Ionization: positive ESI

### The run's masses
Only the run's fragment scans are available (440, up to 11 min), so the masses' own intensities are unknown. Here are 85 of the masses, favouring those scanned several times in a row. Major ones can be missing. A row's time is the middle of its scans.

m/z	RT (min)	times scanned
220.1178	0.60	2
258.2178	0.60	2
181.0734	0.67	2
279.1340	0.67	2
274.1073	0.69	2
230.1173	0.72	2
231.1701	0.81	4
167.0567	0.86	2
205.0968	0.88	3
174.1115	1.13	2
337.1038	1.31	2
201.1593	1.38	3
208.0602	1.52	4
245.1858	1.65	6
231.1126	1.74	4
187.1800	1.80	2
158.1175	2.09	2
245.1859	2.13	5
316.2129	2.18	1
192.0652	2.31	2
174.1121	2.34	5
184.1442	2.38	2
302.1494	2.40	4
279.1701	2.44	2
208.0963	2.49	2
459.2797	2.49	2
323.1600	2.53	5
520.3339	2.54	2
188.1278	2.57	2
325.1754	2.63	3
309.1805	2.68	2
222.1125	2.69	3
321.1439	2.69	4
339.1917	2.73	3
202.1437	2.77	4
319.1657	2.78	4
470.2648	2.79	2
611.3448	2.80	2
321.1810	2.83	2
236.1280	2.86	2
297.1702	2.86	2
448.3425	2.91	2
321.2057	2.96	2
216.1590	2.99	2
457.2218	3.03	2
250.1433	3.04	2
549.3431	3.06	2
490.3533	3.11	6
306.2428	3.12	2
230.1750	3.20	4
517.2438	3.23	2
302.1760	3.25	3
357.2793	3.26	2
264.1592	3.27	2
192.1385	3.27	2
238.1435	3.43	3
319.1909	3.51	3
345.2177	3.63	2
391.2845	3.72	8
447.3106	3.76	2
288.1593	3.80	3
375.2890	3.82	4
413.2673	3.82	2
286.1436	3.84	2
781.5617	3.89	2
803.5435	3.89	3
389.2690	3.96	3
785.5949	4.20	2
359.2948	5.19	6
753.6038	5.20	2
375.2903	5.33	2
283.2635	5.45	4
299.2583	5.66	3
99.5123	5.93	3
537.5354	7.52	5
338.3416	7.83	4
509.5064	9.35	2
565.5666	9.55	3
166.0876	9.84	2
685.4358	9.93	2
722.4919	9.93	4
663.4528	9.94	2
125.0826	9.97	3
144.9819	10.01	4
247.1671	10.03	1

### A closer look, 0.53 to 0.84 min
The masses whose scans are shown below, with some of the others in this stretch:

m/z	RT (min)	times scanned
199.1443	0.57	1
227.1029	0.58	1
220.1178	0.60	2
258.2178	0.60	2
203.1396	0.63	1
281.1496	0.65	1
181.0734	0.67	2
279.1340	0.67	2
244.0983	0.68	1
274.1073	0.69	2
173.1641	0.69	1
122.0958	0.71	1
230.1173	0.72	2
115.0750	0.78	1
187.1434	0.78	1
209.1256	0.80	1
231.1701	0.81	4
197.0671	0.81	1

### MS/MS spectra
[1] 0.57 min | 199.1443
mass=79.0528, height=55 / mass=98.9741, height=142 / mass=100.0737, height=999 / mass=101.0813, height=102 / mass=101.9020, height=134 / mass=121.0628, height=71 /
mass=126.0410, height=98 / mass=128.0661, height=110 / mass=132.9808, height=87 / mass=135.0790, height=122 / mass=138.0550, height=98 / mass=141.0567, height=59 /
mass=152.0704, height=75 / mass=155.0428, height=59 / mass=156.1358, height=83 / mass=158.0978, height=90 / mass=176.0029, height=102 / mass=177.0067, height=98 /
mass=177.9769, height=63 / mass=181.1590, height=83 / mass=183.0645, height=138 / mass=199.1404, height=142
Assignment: Ion formula probably C10H19N2O2+. This ion alone may not settle the call. Much of the strong signal is not assigned to this ion.

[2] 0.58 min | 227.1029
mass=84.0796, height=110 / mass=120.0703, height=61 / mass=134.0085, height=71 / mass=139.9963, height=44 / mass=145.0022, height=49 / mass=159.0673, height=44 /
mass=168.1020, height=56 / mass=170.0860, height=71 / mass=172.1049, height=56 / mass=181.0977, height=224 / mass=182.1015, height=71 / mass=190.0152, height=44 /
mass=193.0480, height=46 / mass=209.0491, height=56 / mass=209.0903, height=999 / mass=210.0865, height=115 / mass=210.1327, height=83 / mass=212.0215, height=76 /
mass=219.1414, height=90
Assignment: Composition C10H15N2O4+; not identified further. A better scan would help confirm this.

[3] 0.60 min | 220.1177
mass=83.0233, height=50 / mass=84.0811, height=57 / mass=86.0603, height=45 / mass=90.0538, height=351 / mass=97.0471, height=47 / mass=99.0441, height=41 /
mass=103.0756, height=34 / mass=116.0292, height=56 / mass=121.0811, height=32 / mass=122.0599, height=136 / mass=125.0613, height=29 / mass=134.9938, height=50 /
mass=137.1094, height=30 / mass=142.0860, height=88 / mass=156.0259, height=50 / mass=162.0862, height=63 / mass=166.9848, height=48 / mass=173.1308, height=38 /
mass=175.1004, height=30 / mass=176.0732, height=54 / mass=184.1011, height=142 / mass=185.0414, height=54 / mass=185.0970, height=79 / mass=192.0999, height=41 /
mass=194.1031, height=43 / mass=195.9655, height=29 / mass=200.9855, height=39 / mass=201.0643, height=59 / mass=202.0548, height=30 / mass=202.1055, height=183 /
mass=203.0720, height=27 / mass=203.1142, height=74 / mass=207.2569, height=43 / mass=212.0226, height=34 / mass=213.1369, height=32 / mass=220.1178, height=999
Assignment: Likely formula C9H17NO5 ([M+H]+, ion C9H18NO5+).

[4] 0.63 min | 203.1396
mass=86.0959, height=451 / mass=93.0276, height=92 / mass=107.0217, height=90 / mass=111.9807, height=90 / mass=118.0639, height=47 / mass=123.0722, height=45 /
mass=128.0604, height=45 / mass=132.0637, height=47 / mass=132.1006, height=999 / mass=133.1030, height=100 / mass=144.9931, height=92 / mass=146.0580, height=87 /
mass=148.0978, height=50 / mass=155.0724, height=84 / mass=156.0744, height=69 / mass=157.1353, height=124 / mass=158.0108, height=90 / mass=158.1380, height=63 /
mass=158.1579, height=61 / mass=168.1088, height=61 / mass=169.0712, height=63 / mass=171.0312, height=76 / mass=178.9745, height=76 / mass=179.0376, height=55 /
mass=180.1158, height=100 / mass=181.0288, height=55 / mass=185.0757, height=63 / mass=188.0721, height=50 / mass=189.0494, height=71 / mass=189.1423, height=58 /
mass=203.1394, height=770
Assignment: Composition C9H19N2O3+; not identified further.

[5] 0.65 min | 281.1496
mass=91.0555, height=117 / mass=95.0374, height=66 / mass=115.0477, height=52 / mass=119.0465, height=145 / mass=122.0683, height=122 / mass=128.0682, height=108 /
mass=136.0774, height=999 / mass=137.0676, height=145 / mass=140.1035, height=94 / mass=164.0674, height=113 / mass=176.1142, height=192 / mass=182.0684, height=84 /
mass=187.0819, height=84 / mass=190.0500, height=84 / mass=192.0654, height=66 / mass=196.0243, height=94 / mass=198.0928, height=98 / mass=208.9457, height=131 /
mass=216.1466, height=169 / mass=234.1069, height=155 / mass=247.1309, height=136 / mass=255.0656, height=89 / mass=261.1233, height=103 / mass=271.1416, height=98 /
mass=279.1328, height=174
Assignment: Likely formula C14H20N2O4 ([M+H]+, ion C14H21N2O4+).

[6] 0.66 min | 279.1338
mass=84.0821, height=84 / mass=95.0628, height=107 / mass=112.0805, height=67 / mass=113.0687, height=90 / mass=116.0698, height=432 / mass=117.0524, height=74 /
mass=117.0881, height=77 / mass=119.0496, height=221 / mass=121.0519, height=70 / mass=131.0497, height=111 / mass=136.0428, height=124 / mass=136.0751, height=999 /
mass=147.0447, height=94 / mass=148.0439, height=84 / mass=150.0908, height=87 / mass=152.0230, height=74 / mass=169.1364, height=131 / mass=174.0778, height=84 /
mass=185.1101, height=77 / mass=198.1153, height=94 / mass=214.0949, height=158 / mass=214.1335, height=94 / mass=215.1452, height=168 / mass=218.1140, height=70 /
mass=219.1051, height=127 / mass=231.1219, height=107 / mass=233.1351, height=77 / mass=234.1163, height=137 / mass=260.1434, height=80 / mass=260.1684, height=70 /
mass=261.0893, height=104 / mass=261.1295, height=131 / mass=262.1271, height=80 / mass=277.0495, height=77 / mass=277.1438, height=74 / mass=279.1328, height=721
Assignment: Tentatively tyrosyl-proline, NC(Cc1ccc(O)cc1)C(=O)N1CCCC1C(=O)O or a related isomer (C14H18N2O4, [M+H]+). Estimated probability 0.65. Likely class: Carboxylic acids and derivatives.
Ranked candidates for C14H18N2O4 [M+H]+: tyrosyl-proline, NC(Cc1ccc(O)cc1)C(=O)N1CCCC1C(=O)O (0.26); other (0.74)
Annotated peaks: 279.1328 C14H19N2O4+ precursor; 214.0949 C9H14N2O4+•; 150.0908 C9H12NO+ (C5H7NO3 lost); 147.0447 C9H7O2+ (C5H12N2O2 lost); 136.0751 C8H10NO+ (C6H9NO3 lost); 131.0497 C9H7O+ (C5H12N2O3 lost); 119.0496 C8H7O+ (C6H12N2O3 lost); 116.0698 C5H10NO2+ (C9H9NO2 lost)

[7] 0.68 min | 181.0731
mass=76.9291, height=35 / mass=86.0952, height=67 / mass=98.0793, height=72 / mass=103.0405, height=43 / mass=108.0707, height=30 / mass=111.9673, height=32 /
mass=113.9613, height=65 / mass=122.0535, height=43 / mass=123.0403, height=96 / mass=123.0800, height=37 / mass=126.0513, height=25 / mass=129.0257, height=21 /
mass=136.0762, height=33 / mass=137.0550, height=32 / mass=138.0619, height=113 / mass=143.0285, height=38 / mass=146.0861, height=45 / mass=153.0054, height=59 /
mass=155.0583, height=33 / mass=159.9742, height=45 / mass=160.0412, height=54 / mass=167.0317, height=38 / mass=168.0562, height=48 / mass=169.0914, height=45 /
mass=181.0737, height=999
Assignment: Low-mass fragments fit 136.0762 C8H10NO+, 86.0952 C5H12N+.

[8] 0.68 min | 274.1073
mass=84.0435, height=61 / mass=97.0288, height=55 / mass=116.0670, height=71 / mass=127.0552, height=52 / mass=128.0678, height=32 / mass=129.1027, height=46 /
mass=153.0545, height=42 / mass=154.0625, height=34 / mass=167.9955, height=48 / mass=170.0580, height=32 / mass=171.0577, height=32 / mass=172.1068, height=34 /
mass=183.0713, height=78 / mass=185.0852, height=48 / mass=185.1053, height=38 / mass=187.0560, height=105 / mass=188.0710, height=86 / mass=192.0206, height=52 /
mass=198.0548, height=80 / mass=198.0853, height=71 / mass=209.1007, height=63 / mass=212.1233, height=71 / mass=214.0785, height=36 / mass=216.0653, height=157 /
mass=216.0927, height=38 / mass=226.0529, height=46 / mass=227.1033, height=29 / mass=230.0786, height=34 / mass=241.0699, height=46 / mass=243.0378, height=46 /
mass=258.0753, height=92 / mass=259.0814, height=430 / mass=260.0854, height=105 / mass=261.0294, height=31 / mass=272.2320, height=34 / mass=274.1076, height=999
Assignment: Likely formula C15H15NO4 ([M+H]+, ion C15H16NO4+).

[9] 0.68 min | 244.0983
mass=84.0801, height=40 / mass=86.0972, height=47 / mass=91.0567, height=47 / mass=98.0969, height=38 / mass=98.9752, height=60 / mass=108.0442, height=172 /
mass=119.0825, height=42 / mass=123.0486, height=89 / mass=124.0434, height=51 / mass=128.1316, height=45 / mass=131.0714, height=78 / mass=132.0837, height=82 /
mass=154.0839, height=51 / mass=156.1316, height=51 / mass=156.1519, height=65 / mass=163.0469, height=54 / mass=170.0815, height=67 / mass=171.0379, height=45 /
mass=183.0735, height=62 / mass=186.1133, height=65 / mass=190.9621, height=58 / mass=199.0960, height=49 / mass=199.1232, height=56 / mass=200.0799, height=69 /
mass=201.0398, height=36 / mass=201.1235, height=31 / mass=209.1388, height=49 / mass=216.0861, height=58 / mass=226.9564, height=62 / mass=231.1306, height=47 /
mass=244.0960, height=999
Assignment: Ion formula probably C14H14NO3+. A better scan would help confirm this.

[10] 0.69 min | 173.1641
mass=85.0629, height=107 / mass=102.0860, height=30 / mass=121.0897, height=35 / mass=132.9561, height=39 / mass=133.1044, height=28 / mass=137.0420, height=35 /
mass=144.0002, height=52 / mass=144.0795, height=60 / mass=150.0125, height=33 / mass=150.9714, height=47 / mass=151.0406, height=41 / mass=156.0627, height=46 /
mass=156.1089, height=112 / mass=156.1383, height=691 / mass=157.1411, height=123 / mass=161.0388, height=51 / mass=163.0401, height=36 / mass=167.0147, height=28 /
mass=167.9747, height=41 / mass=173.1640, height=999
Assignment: Likely formula C9H20N2O ([M+H]+, ion C9H21N2O+). A better scan would help confirm this. Estimated probability 0.83.
Annotated peaks: 173.1640 C9H21N2O+ precursor; 156.1383 C9H18NO+ (NH3 lost)

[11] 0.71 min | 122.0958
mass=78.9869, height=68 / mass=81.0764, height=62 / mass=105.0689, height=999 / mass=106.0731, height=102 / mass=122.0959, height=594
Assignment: Ion formula probably C8H12N+. This spectrum alone may not be enough to confirm it. Estimated probability 0.66.
Annotated peaks: 122.0959 C8H12N+ precursor; 105.0689 C8H9+ (NH3 lost)

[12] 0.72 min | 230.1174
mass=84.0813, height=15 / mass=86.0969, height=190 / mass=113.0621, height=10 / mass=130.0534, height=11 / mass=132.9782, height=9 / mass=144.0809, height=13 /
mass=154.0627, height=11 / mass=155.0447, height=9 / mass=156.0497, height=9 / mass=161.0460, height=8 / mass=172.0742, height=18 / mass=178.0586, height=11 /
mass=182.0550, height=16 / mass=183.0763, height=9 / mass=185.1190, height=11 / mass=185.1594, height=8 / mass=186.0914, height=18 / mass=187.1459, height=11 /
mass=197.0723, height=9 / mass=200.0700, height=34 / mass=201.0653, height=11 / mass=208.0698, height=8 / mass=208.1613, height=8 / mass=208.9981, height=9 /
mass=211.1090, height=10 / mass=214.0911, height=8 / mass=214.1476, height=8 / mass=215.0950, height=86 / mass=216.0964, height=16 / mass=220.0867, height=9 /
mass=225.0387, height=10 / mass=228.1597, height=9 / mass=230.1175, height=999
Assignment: Ion formula probably C14H16NO2+. A better scan would help confirm this.

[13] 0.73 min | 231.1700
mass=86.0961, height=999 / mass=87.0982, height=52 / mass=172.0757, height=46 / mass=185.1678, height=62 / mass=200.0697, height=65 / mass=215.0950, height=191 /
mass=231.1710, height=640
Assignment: Likely formula C11H22N2O3 ([M+H]+, ion C11H23N2O3+). Estimated probability 0.92. Likely class: Carboxylic acids and derivatives.
Annotated peaks: 231.1710 C11H23N2O3+ precursor; 86.0961 C5H12N+ (C6H11NO3 lost)

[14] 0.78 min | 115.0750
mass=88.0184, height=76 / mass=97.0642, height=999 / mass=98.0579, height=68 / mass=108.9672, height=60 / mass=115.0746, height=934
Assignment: Likely formula C6H10O2 ([M+H]+, ion C6H11O2+). Estimated probability 0.86.
Ranked candidates for C6H10O2 [M+H]+: Gamma-Caprolactone, CCC1CCC(=O)O1 (0.10); other (0.90)
Annotated peaks: 115.0746 C6H11O2+ precursor; 97.0642 C6H9O+ (H2O lost)

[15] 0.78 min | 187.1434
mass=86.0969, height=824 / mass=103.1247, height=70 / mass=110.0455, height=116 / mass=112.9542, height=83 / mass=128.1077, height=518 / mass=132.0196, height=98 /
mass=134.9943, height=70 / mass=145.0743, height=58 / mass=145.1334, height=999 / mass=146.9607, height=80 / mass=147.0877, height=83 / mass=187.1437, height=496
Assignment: [M+H]+ of C9H18N2O2: N-(5-acetamidopentyl)acetamide, CC(=O)NCCCCCNC(C)=O. Estimated probability 0.97. Likely class: Carboxylic acids and derivatives.
Ranked candidates for C9H18N2O2 [M+H]+: N-(5-acetamidopentyl)acetamide, CC(=O)NCCCCCNC(C)=O (0.97); other (0.03)
Annotated peaks: 187.1437 C9H19N2O2+ precursor; 145.1334 C7H17N2O+ (C2H2O lost); 128.1077 C7H14NO+ (C2H5NO lost); 86.0969 C5H12N+ (C4H7NO2 lost)

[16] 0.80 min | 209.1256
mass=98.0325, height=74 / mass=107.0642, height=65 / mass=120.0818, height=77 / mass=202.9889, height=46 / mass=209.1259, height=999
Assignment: Comes out with scan 15, and the two masses fit one molecule, C9H18N2O2, as [M+H]+ there and [M+Na]+ here. So this ion is probably C9H18N2NaO2+.

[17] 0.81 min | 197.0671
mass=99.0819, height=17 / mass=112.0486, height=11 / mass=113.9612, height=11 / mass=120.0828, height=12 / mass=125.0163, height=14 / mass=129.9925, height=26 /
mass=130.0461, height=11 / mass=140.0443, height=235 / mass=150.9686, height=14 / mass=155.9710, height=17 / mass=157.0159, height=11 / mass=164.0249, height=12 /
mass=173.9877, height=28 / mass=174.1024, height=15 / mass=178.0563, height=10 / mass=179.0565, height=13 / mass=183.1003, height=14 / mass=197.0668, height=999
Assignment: Tentatively 1,7-dimethyluric acid, Cn1c(=O)[nH]c2[nH]c(=O)n(C)c2c1=O or a related isomer (C7H8N4O3, [M+H]+). Estimated probability 0.58.
Ranked candidates for C7H8N4O3 [M+H]+: 1,7-dimethyluric acid, Cn1c(=O)[nH]c2[nH]c(=O)n(C)c2c1=O (0.45); 1,9-dimethyluric acid, Cn1c(=O)[nH]c2c([nH]c(=O)n2C)c1=O (0.05); other (0.50)
Annotated peaks: 197.0668 C7H9N4O3+ precursor; 179.0565 C7H7N4O2+ (H2O lost); 140.0443 C5H6N3O2+ (C2H3NO lost)

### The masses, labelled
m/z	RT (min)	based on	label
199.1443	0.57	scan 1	tentatively C10H19N2O2+ (the spectrum may be mixed)
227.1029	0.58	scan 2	probably C10H15N2O4+
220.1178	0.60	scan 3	probably C9H17NO5 [M+H]+
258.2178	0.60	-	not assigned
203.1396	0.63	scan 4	probably C9H19N2O3+
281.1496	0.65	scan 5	probably C14H20N2O4 [M+H]+
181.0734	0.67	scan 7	not assigned
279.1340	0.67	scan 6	tentatively tyrosyl-proline or an isomer, C14H18N2O4 [M+H]+
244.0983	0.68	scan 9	tentatively C14H14NO3+
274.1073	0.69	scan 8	probably C15H15NO4 [M+H]+
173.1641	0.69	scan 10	probably C9H20N2O [M+H]+
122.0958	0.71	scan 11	tentatively C8H12N+
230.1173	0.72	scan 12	tentatively C14H16NO2+
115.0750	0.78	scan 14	probably C6H10O2 [M+H]+
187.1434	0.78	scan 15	N-(5-acetamidopentyl)acetamide, C9H18N2O2 [M+H]+
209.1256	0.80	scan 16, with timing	probably [M+Na]+ of the molecule that gives 187.1434 (N-(5-acetamidopentyl)acetamide)
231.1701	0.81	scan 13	probably C11H22N2O3 [M+H]+
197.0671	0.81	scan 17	tentatively 1,7-dimethyluric acid or an isomer, C7H8N4O3 [M+H]+

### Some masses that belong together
- At 0.78 min, 2 masses probably come from one molecule, N-(5-acetamidopentyl)acetamide (C9H18N2O2): 187.1434 [M+H]+ and 209.1256 [M+Na]+.